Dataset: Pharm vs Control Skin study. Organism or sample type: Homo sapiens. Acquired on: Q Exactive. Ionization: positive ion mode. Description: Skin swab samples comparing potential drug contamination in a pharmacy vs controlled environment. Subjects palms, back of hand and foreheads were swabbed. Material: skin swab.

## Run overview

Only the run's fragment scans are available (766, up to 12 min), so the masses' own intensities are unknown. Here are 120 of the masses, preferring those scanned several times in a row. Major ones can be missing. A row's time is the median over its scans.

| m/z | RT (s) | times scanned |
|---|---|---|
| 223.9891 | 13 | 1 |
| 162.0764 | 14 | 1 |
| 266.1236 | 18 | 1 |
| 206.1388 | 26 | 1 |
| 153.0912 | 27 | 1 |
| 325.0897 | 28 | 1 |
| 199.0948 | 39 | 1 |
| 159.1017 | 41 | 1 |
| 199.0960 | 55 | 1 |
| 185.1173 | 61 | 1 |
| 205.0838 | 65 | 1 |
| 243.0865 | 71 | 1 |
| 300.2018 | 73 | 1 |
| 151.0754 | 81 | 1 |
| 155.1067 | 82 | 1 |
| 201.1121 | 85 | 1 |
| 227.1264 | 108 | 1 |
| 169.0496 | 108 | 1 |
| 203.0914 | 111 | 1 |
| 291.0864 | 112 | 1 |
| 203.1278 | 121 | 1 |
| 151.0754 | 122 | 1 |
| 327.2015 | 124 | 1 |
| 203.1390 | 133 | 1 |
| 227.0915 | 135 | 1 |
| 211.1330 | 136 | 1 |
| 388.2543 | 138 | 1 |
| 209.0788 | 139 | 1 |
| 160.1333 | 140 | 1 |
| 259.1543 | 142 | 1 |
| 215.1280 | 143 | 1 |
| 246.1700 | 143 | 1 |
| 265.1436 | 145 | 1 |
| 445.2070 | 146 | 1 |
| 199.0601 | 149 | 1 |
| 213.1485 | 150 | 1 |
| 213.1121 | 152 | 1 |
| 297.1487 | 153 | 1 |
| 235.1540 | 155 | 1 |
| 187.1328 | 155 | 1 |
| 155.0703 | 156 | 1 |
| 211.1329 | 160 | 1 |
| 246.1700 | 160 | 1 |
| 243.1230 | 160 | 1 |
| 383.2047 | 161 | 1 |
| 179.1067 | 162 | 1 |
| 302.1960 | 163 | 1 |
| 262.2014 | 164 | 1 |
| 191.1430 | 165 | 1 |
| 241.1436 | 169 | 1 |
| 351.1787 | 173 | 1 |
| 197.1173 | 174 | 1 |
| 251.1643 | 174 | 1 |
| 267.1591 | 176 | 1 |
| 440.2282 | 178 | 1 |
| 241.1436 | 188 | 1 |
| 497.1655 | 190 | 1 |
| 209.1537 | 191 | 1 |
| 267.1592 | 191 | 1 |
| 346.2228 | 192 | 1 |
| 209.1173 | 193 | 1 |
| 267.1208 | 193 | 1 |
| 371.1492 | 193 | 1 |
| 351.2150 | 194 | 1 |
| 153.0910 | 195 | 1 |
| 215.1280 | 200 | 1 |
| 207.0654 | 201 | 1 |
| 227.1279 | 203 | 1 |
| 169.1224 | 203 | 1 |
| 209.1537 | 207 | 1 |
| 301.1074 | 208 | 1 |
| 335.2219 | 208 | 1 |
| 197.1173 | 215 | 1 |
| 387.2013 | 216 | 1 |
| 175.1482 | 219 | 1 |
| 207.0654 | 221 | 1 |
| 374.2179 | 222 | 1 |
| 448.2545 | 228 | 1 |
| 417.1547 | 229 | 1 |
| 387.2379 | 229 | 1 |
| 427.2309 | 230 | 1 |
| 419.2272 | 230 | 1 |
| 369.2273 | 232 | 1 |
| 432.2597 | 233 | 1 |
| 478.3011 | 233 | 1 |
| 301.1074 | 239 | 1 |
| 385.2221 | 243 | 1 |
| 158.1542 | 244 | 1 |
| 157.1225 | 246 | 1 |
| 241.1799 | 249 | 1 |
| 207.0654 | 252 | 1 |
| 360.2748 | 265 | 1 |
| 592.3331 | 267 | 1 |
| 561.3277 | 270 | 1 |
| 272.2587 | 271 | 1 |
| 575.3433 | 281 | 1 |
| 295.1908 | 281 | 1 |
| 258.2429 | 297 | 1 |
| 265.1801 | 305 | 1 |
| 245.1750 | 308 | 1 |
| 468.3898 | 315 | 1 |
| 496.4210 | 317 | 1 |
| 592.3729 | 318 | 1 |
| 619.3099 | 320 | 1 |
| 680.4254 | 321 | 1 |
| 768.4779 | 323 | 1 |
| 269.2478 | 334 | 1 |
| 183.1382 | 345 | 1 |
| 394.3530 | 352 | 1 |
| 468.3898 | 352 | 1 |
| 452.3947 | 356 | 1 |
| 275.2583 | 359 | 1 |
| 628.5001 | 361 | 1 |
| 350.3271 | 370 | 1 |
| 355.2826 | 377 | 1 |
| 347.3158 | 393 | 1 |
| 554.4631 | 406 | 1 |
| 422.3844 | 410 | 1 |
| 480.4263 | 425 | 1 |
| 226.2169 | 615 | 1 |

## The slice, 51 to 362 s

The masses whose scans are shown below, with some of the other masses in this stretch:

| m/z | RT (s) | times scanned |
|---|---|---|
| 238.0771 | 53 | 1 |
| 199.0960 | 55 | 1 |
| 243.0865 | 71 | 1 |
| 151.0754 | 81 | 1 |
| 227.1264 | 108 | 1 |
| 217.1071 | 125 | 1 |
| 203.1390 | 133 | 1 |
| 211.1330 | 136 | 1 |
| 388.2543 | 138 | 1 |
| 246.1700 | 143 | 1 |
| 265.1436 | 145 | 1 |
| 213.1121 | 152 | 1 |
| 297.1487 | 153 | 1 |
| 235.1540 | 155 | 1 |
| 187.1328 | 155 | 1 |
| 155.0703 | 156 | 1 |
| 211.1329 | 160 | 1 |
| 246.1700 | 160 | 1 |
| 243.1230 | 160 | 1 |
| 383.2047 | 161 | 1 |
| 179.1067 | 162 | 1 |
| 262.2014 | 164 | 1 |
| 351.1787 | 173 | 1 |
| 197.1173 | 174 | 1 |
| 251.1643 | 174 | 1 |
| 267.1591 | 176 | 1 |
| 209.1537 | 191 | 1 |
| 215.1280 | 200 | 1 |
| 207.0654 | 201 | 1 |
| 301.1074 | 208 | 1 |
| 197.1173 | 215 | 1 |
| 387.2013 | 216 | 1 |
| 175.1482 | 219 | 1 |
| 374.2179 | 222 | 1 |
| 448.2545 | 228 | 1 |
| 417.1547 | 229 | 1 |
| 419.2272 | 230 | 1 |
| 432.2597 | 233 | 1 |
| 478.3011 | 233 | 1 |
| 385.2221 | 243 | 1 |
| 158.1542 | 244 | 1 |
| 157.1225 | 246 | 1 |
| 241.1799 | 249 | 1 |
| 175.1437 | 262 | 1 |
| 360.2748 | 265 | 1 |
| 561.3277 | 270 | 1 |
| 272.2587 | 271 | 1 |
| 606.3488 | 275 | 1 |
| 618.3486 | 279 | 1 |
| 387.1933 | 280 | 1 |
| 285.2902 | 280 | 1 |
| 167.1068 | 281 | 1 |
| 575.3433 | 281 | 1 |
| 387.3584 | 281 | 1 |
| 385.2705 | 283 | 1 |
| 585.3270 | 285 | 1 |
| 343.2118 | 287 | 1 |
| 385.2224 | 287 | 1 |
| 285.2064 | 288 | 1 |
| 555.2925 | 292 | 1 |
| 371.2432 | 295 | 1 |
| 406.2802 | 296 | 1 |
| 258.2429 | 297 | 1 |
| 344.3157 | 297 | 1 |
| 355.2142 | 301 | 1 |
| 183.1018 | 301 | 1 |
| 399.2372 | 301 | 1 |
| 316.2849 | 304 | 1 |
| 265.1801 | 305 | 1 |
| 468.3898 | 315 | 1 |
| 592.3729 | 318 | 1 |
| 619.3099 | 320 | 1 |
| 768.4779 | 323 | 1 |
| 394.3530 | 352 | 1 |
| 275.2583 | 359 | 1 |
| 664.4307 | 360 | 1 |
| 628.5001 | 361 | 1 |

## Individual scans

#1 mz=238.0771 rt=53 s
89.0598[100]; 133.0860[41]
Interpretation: Unknown.

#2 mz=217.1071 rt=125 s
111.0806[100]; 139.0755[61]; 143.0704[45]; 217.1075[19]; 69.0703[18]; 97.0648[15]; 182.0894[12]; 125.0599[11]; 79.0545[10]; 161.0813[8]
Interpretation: Ion formula probably C10H17O5+.
Assigned peaks:
69.0703 C5H9+
79.0545 C6H7+
97.0648 C6H9O+
111.0806 C7H11O+
125.0599 C7H9O2+ loss of C3H8O3
139.0755 C8H11O2+ loss of C2H6O3
143.0704 C7H11O3+ loss of C3H6O2
161.0813 C7H13O4+ loss of C3H4O
217.1075 precursor

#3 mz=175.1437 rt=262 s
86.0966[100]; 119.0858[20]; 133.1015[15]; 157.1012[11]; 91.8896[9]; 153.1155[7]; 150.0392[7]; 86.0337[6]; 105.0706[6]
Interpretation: Likely formula C8H18N2O2 ([M+H]+, ion C8H19N2O2+). Likely class: Carboxylic acids and derivatives.
Assigned peaks:
86.0966 C5H12N+ loss of C3H7NO2

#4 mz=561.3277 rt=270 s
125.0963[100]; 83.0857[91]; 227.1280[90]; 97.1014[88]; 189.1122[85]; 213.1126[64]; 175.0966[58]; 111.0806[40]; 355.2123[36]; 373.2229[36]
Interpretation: Ion formula probably C28H49O11+.
Assigned peaks:
83.0857 C6H11+
97.1014 C7H13+
111.0806 C7H11O+
125.0963 C8H13O+
175.0966 C8H15O4+
189.1122 C9H17O4+
213.1126 C11H17O4+
227.1280 C12H19O4+
355.2123 C19H31O6+
373.2229 C19H33O7+

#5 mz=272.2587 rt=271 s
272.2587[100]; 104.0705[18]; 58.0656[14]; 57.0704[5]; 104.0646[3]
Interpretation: Likely formula C16H33NO2 ([M+H]+, ion C16H34NO2+). Likely class: Carboxylic acids and derivatives.
Assigned peaks:
57.0704 C4H9+
58.0656 C3H8N+
104.0705 C4H10NO2+
272.2587 precursor
Chance of each structure:
2-(Dodecyldimethylammonio)acetate, CCCCCCCCCCCC[N+](C)(C)CC(=O)[O-] as [M+H]+ (37%)
dodecyl 2-(dimethylamino)acetate, CCCCCCCCCCCCOC(=O)CN(C)C as [M+H]+ (10%)
Dodecyl methacrylate, C=C(C)C(=O)OCCCCCCCCCCCC as [M+NH4]+ (5%)
none of these (48%)

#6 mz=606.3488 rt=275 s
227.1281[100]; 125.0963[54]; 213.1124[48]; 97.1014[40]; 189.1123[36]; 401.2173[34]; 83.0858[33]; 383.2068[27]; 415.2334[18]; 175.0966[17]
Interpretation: Ion formula probably C29H52NO12+.
Assigned peaks:
83.0858 C6H11+
97.1014 C7H13+
125.0963 C8H13O+
175.0966 C8H15O4+
189.1123 C9H17O4+
213.1124 C11H17O4+
227.1281 C12H19O4+
383.2068 C20H31O7+
401.2173 C20H33O8+
415.2334 C21H35O8+

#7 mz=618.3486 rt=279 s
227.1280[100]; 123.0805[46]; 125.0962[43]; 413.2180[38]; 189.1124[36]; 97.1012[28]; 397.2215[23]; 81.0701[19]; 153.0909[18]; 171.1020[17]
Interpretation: Ion formula probably C30H52NO12+. This ion alone may not settle the call.
Assigned peaks:
81.0701 C6H9+
97.1012 C7H13+
123.0805 C8H11O+
125.0962 C8H13O+
153.0909 C9H13O2+
171.1020 C9H15O3+
189.1124 C9H17O4+
227.1280 C12H19O4+
397.2215 C21H33O7+
413.2180 C21H33O8+

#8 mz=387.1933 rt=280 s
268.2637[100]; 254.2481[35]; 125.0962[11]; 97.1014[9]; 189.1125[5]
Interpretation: Ion formula probably C21H27N2O5+. A better scan would help confirm this. Much of the strong signal is not assigned to this ion.

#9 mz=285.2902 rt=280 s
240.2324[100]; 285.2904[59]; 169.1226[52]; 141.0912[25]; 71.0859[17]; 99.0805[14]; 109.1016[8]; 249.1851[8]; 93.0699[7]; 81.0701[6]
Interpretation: Likely formula C17H36N2O ([M+H]+, ion C17H37N2O+). A better scan would help confirm this.
Assigned peaks:
71.0859 C5H11+
81.0701 C6H9+
93.0699 C7H9+
99.0805 C6H11O+
109.1016 C8H13+
240.2324 C15H30NO+ loss of C2H7N
285.2904 precursor
Chance of each structure for C17H36N2O [M+H]+:
N-[3-(Dimethylamino)propyl]dodecanamide, CCCCCCCCCCCC(=O)NCCCN(C)C (9%)
N-[2-(dimethylamino)ethyl]tridecanamide, CCCCCCCCCCCCC(=O)NCCN(C)C (7%)
none of these (84%)

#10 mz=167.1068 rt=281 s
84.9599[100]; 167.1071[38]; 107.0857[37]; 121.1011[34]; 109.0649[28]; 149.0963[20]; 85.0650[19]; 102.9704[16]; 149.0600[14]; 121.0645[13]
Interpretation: Ion formula C10H15O2+; adduct and structure open.
Assigned peaks:
85.0650 C5H9O+ loss of C5H6O
107.0857 C8H11+ loss of C2H4O2
109.0649 C7H9O+ loss of C3H6O
121.0645 C8H9O+ loss of C2H6O
121.1011 C9H13+ loss of CH2O2
149.0963 C10H13O+ loss of H2O
167.1071 precursor

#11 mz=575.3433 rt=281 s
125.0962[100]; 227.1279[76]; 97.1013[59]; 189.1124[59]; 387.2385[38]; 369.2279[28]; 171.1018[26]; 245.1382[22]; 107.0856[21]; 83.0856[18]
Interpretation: Ion formula probably C29H51O11+.
Assigned peaks:
83.0856 C6H11+
97.1013 C7H13+
107.0856 C8H11+
125.0962 C8H13O+
171.1018 C9H15O3+
189.1124 C9H17O4+
227.1279 C12H19O4+
245.1382 C12H21O5+
369.2279 C20H33O6+
387.2385 C20H35O7+

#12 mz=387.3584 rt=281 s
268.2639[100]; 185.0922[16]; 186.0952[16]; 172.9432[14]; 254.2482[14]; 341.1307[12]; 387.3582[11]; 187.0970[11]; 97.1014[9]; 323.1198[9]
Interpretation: Ion formula probably C22H47N2O3+.
Assigned peaks:
97.1014 C7H13+
254.2482 C16H32NO+
268.2639 C17H34NO+
387.3582 precursor
Chance of each structure for C22H47N2O3 [M]+:
CCCCCCCCCCCCCC(=O)NCCC[N+](C)(C)CC(O)CO (15%)
none of these (85%)

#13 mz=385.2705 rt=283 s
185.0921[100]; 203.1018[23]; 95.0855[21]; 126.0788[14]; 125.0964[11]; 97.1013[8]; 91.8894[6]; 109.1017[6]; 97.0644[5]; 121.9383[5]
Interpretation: Fragments with one fitting formula: 125.0964 C8H13O+, 109.1017 C8H13+, 97.1013 C7H13+, 95.0855 C7H11+. Ranked ion formulas (unconfirmed): C20H37N2O5+, score 0.49.

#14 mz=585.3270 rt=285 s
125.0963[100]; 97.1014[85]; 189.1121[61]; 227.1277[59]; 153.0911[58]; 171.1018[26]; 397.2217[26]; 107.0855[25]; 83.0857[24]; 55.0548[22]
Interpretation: Ion formula probably C30H49O11+.
Assigned peaks:
55.0548 C4H7+
83.0857 C6H11+
97.1014 C7H13+
107.0855 C8H11+
125.0963 C8H13O+
153.0911 C9H13O2+
171.1018 C9H15O3+
189.1121 C9H17O4+
227.1277 C12H19O4+
397.2217 C21H33O7+

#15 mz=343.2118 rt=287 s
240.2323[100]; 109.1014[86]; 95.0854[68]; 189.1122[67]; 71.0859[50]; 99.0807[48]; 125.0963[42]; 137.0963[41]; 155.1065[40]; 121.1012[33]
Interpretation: Ion formula probably C18H31O6+.
Assigned peaks:
71.0859 C5H11+
95.0854 C7H11+
99.0807 C6H11O+
109.1014 C8H13+
121.1012 C9H13+
125.0963 C8H13O+
137.0963 C9H13O+
155.1065 C9H15O2+
189.1122 C9H17O4+

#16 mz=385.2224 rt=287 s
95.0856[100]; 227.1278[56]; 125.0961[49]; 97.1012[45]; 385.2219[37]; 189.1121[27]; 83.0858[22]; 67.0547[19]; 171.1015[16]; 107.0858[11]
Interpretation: Ranked ion formulas (unconfirmed): C20H33O7+, score 0.88. If C20H33O7+: fragments: 227.1278 C12H19O4+, 189.1121 C9H17O4+, 171.1015 C9H15O3+, 125.0961 C8H13O+, 107.0858 C8H11+, 97.1012 C7H13+, 95.0856 C7H11+, 83.0858 C6H11+, 67.0547 C5H7+.

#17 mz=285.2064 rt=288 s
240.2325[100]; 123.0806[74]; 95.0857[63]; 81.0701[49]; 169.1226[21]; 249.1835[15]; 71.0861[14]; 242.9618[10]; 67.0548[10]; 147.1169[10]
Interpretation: Ion formula C16H29O4+; adduct and structure open.
Assigned peaks:
67.0548 C5H7+
71.0861 C5H11+
81.0701 C6H9+
95.0857 C7H11+
123.0806 C8H11O+
147.1169 C11H15+
169.1226 C10H17O2+

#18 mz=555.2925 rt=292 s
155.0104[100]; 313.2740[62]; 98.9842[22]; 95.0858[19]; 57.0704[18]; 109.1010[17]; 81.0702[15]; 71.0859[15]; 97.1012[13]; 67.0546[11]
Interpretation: Likely the lipid LPI 16:0 (C25H49O12P, [M+H-H2O]+).
Assigned peaks:
57.0704 C4H9+
67.0546 C5H7+
71.0859 C5H11+
81.0702 C6H9+
95.0858 C7H11+
97.1012 C7H13+
98.9842 H4O4P+
109.1010 C8H13+
155.0104 C3H8O5P+
313.2740 C19H37O3+

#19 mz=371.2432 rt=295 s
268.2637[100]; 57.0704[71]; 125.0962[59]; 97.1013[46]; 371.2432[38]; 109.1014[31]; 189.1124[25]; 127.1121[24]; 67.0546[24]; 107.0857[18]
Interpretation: Ion formula probably C20H35O6+.
Assigned peaks:
57.0704 C4H9+
67.0546 C5H7+
97.1013 C7H13+
107.0857 C8H11+
109.1014 C8H13+
125.0962 C8H13O+
127.1121 C8H15O+
189.1124 C9H17O4+
371.2432 precursor

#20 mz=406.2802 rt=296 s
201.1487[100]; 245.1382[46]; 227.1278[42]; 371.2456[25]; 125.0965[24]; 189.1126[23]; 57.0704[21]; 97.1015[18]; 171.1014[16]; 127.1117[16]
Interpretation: Ion formula probably C20H40NO7+.
Assigned peaks:
57.0704 C4H9+
97.1015 C7H13+
125.0965 C8H13O+
127.1117 C8H15O+
171.1014 C9H15O3+
189.1126 C9H17O4+
201.1487 C11H21O3+
245.1382 C12H21O5+

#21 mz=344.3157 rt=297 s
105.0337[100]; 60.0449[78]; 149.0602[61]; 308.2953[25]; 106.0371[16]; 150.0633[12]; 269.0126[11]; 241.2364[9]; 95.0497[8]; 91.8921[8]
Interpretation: Likely formula C20H41NO3 ([M+H]+, ion C20H42NO3+).

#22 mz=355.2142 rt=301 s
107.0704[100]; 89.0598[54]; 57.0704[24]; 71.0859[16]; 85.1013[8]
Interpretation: [M+H]+ of C16H34O6S; probably 2-(2-dodecoxyethoxy)ethyl hydrogen sulfate, CCCCCCCCCCCCOCCOCCOS(=O)(=O)O or a near isomer. Likely class: Organic sulfuric acids and derivatives.
Assigned peaks:
57.0704 C4H9+
71.0859 C5H11+
85.1013 C6H13+
89.0598 C4H9O2+
107.0704 C4H11O3+

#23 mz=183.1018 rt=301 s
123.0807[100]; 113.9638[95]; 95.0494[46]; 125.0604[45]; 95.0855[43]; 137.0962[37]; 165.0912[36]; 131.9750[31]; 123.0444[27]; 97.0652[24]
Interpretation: Likely formula C10H14O3 ([M+H]+, ion C10H15O3+).
Assigned peaks:
95.0494 C6H7O+ loss of C4H8O2
95.0855 C7H11+ loss of C3H4O3
97.0652 C6H9O+ loss of C4H6O2
123.0444 C7H7O2+ loss of C3H8O
123.0807 C8H11O+ loss of C2H4O2
125.0604 C7H9O2+ loss of C3H6O
137.0962 C9H13O+ loss of CH2O2
165.0912 C10H13O2+ loss of H2O

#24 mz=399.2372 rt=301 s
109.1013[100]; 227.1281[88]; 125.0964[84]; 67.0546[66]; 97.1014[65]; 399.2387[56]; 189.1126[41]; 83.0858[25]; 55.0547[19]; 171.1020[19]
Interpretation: Likely formula C21H34O7 ([M+H]+, ion C21H35O7+).
Assigned peaks:
55.0547 C4H7+
67.0546 C5H7+
83.0858 C6H11+
97.1014 C7H13+
109.1013 C8H13+
125.0964 C8H13O+
171.1020 C9H15O3+
189.1126 C9H17O4+
227.1281 C12H19O4+
399.2387 precursor

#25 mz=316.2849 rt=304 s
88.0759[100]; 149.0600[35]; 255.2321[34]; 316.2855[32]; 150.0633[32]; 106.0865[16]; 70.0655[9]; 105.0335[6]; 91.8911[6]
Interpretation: Tentatively N,N-bis(2-hydroxypropyl)dodecanamide, CCCCCCCCCCCC(=O)N(CC(C)O)CC(C)O or a related isomer (C18H37NO3, [M+H]+). Likely class: Fatty Acyls. A better scan would help confirm this.
Assigned peaks:
70.0655 C4H8N+
88.0759 C4H10NO+
106.0865 C4H12NO2+
255.2321 C16H31O2+ loss of C2H7NO
316.2855 precursor

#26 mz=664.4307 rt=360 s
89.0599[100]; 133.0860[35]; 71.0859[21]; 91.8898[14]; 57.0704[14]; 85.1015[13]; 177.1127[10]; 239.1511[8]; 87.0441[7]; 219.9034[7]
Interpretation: Ion formula probably C30H66NO12S+.
Assigned peaks:
57.0704 C4H9+
71.0859 C5H11+
85.1015 C6H13+
87.0441 C4H7O2+
89.0599 C4H9O2+
133.0860 C6H13O3+
177.1127 C8H17O4+
Chance of each structure for C30H62O12S [M+NH4]+:
CCCCCCCCCCCCCCOCCOCCOCCOCCOCCOCCOCCOCCOS(=O)(=O)O (45%)
none of these (55%)

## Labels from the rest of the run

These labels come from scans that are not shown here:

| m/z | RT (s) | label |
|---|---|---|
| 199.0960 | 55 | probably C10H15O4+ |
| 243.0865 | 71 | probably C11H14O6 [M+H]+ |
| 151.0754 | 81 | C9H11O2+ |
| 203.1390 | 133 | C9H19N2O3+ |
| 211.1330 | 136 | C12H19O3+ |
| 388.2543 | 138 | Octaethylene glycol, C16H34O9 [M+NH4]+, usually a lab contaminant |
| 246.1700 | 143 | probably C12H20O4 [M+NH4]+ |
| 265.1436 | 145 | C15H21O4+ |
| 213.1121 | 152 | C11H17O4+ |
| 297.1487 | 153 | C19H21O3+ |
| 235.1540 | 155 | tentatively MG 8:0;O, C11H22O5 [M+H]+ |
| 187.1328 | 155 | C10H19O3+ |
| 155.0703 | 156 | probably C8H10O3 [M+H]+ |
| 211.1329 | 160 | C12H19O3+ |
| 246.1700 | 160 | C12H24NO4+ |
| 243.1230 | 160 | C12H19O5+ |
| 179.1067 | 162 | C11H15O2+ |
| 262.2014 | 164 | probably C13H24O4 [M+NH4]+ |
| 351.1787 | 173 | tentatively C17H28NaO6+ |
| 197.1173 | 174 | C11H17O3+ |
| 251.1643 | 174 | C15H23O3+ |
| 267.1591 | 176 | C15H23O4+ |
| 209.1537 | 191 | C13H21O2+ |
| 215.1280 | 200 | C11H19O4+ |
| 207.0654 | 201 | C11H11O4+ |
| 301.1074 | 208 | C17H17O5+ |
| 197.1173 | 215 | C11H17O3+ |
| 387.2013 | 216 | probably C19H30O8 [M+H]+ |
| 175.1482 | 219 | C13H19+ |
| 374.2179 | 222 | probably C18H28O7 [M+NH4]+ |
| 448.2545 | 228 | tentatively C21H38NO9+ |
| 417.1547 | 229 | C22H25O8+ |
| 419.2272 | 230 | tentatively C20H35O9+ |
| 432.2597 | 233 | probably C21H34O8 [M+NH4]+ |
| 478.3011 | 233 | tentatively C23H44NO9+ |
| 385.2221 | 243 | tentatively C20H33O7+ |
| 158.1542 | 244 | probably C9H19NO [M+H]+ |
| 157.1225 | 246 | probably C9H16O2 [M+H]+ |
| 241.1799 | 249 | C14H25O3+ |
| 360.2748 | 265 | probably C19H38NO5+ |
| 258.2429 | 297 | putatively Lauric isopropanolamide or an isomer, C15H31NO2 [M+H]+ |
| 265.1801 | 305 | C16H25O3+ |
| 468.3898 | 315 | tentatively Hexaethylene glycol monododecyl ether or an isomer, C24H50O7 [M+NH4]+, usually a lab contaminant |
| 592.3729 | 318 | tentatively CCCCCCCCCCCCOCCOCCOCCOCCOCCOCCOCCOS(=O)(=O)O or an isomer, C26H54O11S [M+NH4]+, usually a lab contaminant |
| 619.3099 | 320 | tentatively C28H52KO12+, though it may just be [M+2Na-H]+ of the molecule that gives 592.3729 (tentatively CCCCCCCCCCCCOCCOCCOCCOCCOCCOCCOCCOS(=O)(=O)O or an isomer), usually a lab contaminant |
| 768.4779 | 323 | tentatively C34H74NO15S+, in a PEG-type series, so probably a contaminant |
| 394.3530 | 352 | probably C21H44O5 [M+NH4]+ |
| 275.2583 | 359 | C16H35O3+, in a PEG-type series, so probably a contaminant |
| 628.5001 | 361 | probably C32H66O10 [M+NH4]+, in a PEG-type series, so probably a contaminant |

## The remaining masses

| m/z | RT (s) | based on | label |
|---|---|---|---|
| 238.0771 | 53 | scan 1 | unknown |
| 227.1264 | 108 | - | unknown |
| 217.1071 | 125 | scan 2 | tentatively C10H17O5+ |
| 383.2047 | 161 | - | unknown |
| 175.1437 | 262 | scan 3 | probably C8H18N2O2 [M+H]+ |
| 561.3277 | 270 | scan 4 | tentatively C28H49O11+ |
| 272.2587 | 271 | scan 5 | probably C16H33NO2 [M+H]+ |
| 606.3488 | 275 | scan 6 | tentatively C29H52NO12+ |
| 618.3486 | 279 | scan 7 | tentatively C30H52NO12+ |
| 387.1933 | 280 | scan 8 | tentatively C21H27N2O5+ (the spectrum may be mixed) |
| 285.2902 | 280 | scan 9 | probably C17H36N2O [M+H]+ |
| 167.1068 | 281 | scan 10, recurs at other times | C10H15O2+ (perhaps background, or a peak's tail) |
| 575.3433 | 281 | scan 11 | tentatively C29H51O11+ |
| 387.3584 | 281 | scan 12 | tentatively C22H47N2O3+ |
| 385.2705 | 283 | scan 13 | unknown |
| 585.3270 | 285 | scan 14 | tentatively C30H49O11+ |
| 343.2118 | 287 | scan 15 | tentatively C18H31O6+ |
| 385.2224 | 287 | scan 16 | unknown |
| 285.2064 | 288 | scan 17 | C16H29O4+ |
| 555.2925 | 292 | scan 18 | likely LPI 16:0, C25H49O12P [M+H-H2O]+ |
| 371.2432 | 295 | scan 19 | tentatively C20H35O6+ |
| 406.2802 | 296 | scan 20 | tentatively C20H40NO7+ |
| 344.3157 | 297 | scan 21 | probably C20H41NO3 [M+H]+ |
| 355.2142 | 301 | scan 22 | likely 2-(2-dodecoxyethoxy)ethyl hydrogen sulfate or an isomer, C16H34O6S [M+H]+, usually a lab contaminant |
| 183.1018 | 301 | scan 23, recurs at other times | probably C10H14O3 [M+H]+ (perhaps background, or a peak's tail) |
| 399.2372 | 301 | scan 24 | probably C21H34O7 [M+H]+ |
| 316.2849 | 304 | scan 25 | tentatively N,N-bis(2-hydroxypropyl)dodecanamide or an isomer, C18H37NO3 [M+H]+, usually a lab contaminant |
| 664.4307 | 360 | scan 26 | tentatively C30H66NO12S+ |